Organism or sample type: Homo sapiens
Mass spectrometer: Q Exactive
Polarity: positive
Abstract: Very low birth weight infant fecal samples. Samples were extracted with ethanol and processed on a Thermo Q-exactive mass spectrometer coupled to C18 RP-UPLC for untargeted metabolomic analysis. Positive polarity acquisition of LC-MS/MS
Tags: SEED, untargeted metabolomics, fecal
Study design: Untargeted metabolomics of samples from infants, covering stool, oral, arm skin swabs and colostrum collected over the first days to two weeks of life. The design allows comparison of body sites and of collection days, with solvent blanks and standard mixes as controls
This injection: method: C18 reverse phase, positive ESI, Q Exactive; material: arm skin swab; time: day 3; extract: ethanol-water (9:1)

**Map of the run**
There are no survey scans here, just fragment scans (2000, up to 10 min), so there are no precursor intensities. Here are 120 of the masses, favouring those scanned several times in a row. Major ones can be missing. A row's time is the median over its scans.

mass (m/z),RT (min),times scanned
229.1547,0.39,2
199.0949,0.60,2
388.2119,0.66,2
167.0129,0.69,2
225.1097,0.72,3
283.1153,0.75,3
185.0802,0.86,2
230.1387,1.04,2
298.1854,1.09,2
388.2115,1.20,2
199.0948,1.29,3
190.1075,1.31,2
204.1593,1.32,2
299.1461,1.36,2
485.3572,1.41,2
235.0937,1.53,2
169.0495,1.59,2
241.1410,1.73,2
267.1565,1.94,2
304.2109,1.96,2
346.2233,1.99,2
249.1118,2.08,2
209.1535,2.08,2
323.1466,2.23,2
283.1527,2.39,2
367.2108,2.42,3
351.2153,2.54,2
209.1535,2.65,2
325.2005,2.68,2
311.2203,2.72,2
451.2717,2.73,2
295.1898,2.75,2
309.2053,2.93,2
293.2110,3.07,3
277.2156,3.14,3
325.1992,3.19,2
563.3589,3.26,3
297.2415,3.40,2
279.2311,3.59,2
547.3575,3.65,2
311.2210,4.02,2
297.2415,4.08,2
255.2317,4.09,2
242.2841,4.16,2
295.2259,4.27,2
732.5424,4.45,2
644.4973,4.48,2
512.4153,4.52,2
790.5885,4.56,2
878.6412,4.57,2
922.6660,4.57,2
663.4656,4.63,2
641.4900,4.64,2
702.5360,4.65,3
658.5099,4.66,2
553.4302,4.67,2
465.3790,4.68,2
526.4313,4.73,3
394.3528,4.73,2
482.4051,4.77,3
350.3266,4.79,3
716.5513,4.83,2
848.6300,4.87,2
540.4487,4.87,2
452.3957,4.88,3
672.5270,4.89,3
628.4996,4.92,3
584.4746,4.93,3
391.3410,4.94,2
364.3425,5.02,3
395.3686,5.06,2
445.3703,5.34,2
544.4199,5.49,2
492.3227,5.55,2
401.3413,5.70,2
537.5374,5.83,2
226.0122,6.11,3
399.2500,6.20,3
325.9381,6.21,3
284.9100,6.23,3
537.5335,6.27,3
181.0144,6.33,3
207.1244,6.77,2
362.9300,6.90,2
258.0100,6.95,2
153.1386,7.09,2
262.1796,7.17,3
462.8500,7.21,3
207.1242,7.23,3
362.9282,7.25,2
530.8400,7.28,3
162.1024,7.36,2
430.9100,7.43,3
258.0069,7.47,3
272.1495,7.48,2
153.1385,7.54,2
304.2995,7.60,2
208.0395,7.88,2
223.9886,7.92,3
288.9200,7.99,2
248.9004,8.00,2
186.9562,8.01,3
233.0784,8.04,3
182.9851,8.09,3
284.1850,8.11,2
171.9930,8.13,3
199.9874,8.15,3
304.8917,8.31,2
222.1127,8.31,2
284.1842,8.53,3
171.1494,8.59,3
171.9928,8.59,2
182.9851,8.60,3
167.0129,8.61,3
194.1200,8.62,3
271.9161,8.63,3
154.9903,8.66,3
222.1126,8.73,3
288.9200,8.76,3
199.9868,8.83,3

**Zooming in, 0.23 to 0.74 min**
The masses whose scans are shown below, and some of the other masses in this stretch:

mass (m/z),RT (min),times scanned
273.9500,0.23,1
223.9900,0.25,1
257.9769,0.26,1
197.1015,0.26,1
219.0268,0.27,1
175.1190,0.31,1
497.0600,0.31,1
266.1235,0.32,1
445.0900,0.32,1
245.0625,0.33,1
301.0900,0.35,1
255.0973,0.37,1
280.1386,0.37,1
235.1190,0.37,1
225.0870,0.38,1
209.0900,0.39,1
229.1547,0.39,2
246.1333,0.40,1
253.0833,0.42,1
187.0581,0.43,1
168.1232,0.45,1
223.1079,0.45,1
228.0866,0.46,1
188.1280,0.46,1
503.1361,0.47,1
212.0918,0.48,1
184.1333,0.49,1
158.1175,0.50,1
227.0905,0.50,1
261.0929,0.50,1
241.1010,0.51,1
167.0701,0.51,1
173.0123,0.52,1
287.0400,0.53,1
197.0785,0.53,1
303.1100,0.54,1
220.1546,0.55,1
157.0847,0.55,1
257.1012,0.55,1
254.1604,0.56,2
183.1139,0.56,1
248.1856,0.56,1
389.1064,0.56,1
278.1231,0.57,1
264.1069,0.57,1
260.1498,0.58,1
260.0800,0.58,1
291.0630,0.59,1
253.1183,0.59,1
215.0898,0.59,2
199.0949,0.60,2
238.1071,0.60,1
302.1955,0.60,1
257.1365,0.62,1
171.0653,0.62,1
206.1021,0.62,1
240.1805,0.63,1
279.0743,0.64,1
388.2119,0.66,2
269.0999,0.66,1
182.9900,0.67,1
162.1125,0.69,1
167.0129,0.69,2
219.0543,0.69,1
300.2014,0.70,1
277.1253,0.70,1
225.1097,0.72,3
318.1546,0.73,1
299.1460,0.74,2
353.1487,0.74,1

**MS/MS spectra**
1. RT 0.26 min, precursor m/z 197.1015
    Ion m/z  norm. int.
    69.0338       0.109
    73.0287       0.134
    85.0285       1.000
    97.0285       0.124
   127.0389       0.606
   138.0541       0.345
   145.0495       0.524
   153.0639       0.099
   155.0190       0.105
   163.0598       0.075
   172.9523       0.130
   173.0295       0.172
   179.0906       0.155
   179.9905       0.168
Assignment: Losses from the precursor: H2O to 179.0906. Low-mass fragments fit 69.0338 C4H5O+.

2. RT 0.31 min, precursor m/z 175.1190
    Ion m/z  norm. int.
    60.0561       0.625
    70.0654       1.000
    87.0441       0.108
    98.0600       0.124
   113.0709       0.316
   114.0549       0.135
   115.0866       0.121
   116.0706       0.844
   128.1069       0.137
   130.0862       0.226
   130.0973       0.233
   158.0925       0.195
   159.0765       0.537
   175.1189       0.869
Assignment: Assigned product ions: 116.0706 C5H10NO2+, 113.0709 C5H9N2O+, 70.0654 C4H8N+. C6H14N4O2, [M+H]+: Arginine or an isomer (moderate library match). C(CCC(N)C(=O)O)NC(=N)N. Belongs to Carboxylic acids and derivatives.

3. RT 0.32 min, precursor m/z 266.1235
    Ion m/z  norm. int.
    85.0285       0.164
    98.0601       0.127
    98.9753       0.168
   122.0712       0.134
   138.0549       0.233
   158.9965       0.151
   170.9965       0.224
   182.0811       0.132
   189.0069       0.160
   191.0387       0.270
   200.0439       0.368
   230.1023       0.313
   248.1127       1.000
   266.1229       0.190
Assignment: Likely formula C10H19NO7 ([M+H]+, ion C10H20NO7+).

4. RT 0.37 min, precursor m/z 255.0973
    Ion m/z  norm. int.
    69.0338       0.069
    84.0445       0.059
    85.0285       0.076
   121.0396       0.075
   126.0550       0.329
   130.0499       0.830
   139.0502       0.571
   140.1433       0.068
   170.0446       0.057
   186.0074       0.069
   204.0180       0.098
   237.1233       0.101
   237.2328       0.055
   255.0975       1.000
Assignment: Assigned ions: 139.0502 C6H7N2O2+, 130.0499 C5H8NO3+, 126.0550 C6H8NO2+, 121.0396 C6H5N2O+, 85.0285 C4H5O2+, 69.0338 C4H5O+. Composition C11H15N2O5+; not identified further. Likely class: Carboxylic acids and derivatives.

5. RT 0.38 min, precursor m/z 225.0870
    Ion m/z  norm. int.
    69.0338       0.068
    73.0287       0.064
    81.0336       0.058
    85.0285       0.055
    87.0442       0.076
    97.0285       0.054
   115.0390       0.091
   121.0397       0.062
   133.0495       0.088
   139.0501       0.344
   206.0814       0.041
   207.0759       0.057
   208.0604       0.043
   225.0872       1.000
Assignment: Assigned ions: 139.0501 C6H7N2O2+, 133.0495 C5H9O4+, 115.0390 C5H7O3+. Likely formula C10H12N2O4 ([M+H]+, ion C10H13N2O4+).

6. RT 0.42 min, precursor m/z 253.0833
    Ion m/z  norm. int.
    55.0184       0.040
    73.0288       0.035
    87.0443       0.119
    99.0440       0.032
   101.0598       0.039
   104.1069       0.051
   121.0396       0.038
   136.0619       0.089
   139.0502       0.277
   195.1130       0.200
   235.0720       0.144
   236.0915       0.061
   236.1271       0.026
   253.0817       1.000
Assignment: Losses from the precursor: H2O to 235.0720. Low-mass fragments fit 139.0502 C6H7N2O2+, 104.1069 C5H14NO+, 87.0443 C4H7O2+, 73.0288 C3H5O2+, 55.0184 C3H3O+.

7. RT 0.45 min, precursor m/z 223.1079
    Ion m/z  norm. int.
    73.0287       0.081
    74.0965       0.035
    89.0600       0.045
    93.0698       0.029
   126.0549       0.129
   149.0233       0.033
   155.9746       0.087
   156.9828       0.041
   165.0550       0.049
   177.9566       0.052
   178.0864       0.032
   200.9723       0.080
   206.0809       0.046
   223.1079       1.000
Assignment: Fragments: 126.0549 C6H8NO2+, 73.0287 C3H5O2+. Likely formula C11H14N2O3 ([M+H]+, ion C11H15N2O3+).

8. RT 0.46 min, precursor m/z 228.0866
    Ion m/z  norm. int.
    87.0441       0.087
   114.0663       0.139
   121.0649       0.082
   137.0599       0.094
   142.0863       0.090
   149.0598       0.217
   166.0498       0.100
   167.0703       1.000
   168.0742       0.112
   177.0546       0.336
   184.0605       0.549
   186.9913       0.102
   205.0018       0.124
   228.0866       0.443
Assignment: Fragments: 184.0605 C8H10NO4+, 167.0703 C9H11O3+, 166.0498 C8H8NO3+, 149.0598 C9H9O2+. Likely formula C10H13NO5 ([M+H]+, ion C10H14NO5+).

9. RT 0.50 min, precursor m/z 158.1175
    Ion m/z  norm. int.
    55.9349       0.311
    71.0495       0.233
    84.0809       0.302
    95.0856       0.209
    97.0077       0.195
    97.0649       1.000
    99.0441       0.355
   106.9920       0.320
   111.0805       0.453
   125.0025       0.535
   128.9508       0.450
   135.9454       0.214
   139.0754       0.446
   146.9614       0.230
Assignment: Composition C8H16NO2+; not identified further.

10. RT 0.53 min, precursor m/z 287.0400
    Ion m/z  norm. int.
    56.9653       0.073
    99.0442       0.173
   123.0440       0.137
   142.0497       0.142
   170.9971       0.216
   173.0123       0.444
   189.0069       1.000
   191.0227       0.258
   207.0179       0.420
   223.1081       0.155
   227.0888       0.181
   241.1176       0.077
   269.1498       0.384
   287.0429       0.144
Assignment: Assigned product ions: 191.0227 C5H8N2O4P+, 189.0069 C5H6N2O4P+, 173.0123 C2H7FN2O4P+, 170.9971 C2H5FN2O4P+. Best formula C8H10F3N2O4P as [M+H]+; not identified further.

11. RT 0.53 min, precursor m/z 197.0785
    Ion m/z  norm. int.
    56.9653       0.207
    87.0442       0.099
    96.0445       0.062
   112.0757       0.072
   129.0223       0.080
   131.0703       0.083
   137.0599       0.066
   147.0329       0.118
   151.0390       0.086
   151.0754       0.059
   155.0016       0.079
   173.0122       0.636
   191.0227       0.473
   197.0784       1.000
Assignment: Tentative composition C8H14NaO4+. A better scan would help confirm this. Much of the strong signal is not assigned to this ion.

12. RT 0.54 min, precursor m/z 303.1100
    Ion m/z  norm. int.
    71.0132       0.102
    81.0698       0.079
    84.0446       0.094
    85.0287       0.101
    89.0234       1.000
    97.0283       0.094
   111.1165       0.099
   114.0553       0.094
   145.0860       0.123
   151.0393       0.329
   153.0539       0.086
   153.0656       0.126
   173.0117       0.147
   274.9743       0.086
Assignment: Low-mass fragments fit 114.0553 C5H8NO2+, 111.1165 C8H15+, 89.0234 C3H5O3+, 85.0287 C4H5O2+, 71.0132 C3H3O2+.

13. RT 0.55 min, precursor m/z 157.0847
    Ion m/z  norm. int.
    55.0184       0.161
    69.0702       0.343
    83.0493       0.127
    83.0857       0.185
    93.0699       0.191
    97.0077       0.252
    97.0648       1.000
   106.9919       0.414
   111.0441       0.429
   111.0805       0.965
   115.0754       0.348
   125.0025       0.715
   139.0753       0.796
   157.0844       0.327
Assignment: Assigned ions: 139.0753 C8H11O2+, 111.0805 C7H11O+, 97.0648 C6H9O+. Likely formula C8H12O3 ([M+H]+, ion C8H13O3+).
Chance of each structure for C8H12O3 [M+H]+: 6-(2-oxopropyl)oxan-2-one, CC(=O)CC1CCCC(=O)O1: 0.07 | 5-butanoyloxolan-2-one, CCCC(=O)C1CCC(=O)O1: 0.05 | 3-(3-oxobutyl)oxolan-2-one, CC(=O)CCC1CCOC1=O: 0.03 | something else: 0.85

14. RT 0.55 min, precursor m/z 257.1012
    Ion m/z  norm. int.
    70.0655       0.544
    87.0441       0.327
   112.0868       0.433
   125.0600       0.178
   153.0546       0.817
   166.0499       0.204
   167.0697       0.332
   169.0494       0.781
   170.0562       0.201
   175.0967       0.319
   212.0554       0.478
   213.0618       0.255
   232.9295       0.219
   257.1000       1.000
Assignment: Losses from the precursor: C5H8O4 to 125.0600. Low-mass fragments fit 87.0441 C4H7O2+, 70.0655 C4H8N+.

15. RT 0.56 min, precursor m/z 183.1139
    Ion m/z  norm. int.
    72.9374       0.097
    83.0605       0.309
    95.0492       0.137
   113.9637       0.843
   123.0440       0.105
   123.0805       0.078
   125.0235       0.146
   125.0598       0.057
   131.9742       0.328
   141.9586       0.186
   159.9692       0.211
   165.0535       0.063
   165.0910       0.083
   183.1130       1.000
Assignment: Tentative composition C9H15N2O2+. This spectrum alone may not be enough to confirm it. Much of the strong signal is not assigned to this ion.

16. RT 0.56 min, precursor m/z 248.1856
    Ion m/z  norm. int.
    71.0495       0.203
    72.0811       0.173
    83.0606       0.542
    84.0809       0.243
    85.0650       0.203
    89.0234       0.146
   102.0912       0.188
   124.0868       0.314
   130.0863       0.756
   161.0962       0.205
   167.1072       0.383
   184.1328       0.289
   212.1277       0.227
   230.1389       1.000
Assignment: Tentative composition C12H26NO4+. A better scan would help confirm this.

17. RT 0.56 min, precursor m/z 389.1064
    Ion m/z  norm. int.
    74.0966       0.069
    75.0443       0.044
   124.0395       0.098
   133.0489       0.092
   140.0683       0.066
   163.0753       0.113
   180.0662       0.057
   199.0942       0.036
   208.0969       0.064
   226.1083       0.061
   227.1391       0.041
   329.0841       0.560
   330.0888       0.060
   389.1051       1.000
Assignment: Likely formula C14H22O11 ([M+Na]+, ion C14H22NaO11+). Another ion of the same compound would help confirm this.

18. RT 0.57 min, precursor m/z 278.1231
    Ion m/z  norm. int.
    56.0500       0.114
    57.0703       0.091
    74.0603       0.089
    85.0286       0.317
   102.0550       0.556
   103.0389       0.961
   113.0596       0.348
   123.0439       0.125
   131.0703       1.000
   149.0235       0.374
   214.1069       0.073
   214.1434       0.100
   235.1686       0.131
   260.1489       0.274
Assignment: Likely formula C11H19NO7 ([M+H]+, ion C11H20NO7+). A better scan would help confirm this.

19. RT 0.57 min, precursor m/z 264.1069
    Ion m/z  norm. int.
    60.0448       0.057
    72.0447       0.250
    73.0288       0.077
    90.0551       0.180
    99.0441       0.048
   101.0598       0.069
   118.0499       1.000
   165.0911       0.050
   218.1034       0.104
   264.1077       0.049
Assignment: Candidate ion formulas, none certain: C10H18NO7+ 0.90. The first would be C10H17NO7 as [M+H]+. Assuming C10H18NO7+: assigned product ions: 118.0499 C4H8NO3+, 72.0447 C3H6NO+. Losses from the precursor: C6H10O4 to 118.0499.

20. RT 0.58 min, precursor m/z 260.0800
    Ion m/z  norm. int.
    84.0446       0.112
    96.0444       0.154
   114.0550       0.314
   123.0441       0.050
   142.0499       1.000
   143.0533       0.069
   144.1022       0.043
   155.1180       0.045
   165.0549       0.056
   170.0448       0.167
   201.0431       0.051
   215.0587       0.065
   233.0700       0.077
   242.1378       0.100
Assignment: Low-mass fragments fit 142.0499 C6H8NO3+, 114.0550 C5H8NO2+, 84.0446 C4H6NO+.

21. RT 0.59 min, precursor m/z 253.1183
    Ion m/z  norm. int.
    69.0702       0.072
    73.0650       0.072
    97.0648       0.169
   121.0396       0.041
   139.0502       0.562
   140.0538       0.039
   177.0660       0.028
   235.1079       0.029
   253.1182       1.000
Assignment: Assigned ions: 139.0502 C6H7N2O2+, 97.0648 C6H9O+, 69.0702 C5H9+. Likely formula C12H16N2O4 ([M+H]+, ion C12H17N2O4+).

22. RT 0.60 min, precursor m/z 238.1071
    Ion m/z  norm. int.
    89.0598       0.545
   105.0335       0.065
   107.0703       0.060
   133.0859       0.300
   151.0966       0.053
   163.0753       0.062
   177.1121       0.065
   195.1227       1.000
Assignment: Assigned ions: 163.0753 C10H11O2+, 133.0859 C6H13O3+, 105.0335 C7H5O+, 89.0598 C4H9O2+. Composition C12H16NO4+; not identified further. Much of the strong signal is not assigned to this ion.

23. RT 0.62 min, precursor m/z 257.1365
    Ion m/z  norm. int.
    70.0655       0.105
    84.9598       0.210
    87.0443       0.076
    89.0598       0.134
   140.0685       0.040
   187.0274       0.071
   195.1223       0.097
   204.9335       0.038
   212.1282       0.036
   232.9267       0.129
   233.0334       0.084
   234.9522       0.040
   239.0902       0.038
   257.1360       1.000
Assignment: Low-mass fragments fit 89.0598 C4H9O2+, 87.0443 C4H7O2+, 70.0655 C4H8N+.

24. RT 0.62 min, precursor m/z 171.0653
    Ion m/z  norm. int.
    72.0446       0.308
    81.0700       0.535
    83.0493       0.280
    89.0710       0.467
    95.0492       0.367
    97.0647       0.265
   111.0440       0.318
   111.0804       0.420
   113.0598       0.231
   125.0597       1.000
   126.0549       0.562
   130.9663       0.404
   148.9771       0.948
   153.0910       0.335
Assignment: Fragments: 125.0597 C7H9O2+, 95.0492 C6H7O+, 81.0700 C6H9+. Likely formula C8H10O4 ([M+H]+, ion C8H11O4+).

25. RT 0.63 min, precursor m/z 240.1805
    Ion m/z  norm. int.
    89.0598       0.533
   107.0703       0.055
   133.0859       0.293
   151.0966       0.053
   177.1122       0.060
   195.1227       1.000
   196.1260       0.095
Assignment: Fragment formulas: 195.1227 C8H19O5+, 177.1122 C8H17O4+, 107.0703 C4H11O3+, 89.0598 C4H9O2+. [M+NH4]+ of C10H22O5, probably 3,6,9,12-Tetraoxatetradecan-1-ol, CCOCCOCCOCCOCCO. Likely class: Organooxygen compounds.
Chance of each structure for C10H22O5 [M+NH4]+: 3,6,9,12-Tetraoxatetradecan-1-ol, CCOCCOCCOCCOCCO: 0.73 | something else: 0.27

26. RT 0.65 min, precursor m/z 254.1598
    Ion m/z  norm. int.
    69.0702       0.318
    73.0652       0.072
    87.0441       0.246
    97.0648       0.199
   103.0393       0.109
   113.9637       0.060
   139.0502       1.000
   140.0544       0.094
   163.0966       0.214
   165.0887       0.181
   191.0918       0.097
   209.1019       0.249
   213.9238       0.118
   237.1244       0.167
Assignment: Tentative composition C10H24NO6+. A better scan would help confirm this.

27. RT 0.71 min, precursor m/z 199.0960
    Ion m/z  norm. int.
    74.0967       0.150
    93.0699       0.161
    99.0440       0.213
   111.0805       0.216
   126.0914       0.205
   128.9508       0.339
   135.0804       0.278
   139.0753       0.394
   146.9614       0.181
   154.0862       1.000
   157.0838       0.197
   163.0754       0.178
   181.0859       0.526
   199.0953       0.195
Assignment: Likely formula C10H14O4 ([M+H]+, ion C10H15O4+). A better scan would help confirm this.
Chance of each structure for C10H14O4 [M+H]+: 1-(2-methyl-5-oxooxolan-2-yl)pentane-1,4-dione, CC(=O)CCC(=O)C1(C)CCC(=O)O1: 0.32 | 2-(3-carboxy-2-hydroxypropyl)-3-methyl-2-cyclopentenone, CC1=C(CC(O)CC(=O)O)C(=O)CC1: 0.05 | Stagonolide d, CC1OC(=O)CCC(O)C=CC2OC12: 0.04 | something else: 0.59

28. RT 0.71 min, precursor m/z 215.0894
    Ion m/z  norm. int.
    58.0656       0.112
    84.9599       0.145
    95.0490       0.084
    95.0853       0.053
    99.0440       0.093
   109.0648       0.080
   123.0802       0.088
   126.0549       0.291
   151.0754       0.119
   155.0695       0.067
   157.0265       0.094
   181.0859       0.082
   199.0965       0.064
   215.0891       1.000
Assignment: Tentative composition C8H16NaO5+. This spectrum alone may not be enough to confirm it.

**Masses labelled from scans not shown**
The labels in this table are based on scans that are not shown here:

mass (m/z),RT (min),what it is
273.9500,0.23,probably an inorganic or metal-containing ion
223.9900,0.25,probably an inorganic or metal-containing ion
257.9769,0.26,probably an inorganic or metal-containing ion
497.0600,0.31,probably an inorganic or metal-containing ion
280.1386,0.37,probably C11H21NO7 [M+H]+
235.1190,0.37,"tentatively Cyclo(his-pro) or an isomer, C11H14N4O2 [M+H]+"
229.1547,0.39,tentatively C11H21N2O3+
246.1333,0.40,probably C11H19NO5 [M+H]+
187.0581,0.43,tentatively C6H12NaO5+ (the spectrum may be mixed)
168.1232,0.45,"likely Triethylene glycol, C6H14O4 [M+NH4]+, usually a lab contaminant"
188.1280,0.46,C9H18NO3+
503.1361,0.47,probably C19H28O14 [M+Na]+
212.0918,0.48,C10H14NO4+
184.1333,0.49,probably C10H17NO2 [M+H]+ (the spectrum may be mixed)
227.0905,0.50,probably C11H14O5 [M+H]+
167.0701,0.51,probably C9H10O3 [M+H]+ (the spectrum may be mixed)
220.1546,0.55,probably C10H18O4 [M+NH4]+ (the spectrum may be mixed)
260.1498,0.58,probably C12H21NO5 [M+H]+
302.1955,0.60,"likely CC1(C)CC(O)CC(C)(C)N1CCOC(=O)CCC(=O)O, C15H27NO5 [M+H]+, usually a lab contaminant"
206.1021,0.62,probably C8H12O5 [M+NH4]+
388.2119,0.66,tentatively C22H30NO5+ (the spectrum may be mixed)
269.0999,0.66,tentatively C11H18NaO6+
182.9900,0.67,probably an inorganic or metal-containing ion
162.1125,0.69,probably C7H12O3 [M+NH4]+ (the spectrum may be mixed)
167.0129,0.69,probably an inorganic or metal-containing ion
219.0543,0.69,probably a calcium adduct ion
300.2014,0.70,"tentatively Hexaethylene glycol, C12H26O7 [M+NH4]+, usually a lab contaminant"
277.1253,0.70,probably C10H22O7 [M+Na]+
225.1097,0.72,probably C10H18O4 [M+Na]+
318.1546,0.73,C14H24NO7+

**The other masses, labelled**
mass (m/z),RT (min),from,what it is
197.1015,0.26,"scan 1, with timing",probably [M+Na]+ of the molecule that gives 175.1190 (tentatively Arginine or an isomer)
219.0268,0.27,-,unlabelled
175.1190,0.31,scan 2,"tentatively Arginine or an isomer, C6H14N4O2 [M+H]+"
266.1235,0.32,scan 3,probably C10H19NO7 [M+H]+
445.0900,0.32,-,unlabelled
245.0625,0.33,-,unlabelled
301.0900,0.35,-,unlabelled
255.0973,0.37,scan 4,C11H15N2O5+
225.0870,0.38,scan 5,probably C10H12N2O4 [M+H]+
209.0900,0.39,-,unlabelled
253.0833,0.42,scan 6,unlabelled
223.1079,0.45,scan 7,probably C11H14N2O3 [M+H]+
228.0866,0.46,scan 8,probably C10H13NO5 [M+H]+
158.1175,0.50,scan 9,C8H16NO2+
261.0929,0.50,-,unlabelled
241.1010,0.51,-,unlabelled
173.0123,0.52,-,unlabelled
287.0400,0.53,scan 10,probably C8H10F3N2O4P [M+H]+
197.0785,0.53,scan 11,tentatively C8H14NaO4+ (the spectrum may be mixed)
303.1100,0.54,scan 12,unlabelled
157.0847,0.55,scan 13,probably C8H12O3 [M+H]+
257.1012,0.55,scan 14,unlabelled
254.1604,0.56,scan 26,tentatively C10H24NO6+
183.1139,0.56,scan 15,tentatively C9H15N2O2+ (the spectrum may be mixed)
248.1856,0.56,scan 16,tentatively C12H26NO4+
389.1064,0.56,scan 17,probably C14H22O11 [M+Na]+
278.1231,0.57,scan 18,probably C11H19NO7 [M+H]+
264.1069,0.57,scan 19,unlabelled
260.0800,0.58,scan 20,unlabelled
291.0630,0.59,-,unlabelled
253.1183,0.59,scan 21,probably C12H16N2O4 [M+H]+
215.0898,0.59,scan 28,tentatively C8H16NaO5+
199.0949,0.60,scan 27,probably C10H14O4 [M+H]+
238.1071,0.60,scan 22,probably C12H16NO4+ (the spectrum may be mixed)
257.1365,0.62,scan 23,unlabelled
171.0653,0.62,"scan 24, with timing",probably [M+H-H2O]+ of the molecule that gives 206.1021 (C8H12O5)
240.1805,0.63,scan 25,"likely 3,6,9,12-Tetraoxatetradecan-1-ol, C10H22O5 [M+NH4]+, usually a lab contaminant"
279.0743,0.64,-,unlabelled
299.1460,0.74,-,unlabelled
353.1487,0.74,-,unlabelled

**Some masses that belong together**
- At 0.31 min, 2 masses probably come from one molecule, tentatively Arginine or an isomer (C6H14N4O2): 175.1190 [M+H]+ and 197.1015 [M+Na]+.
- At 0.62 min, 2 masses probably come from one molecule, C8H12O5: 206.1021 [M+NH4]+ and 171.0653 [M+H-H2O]+.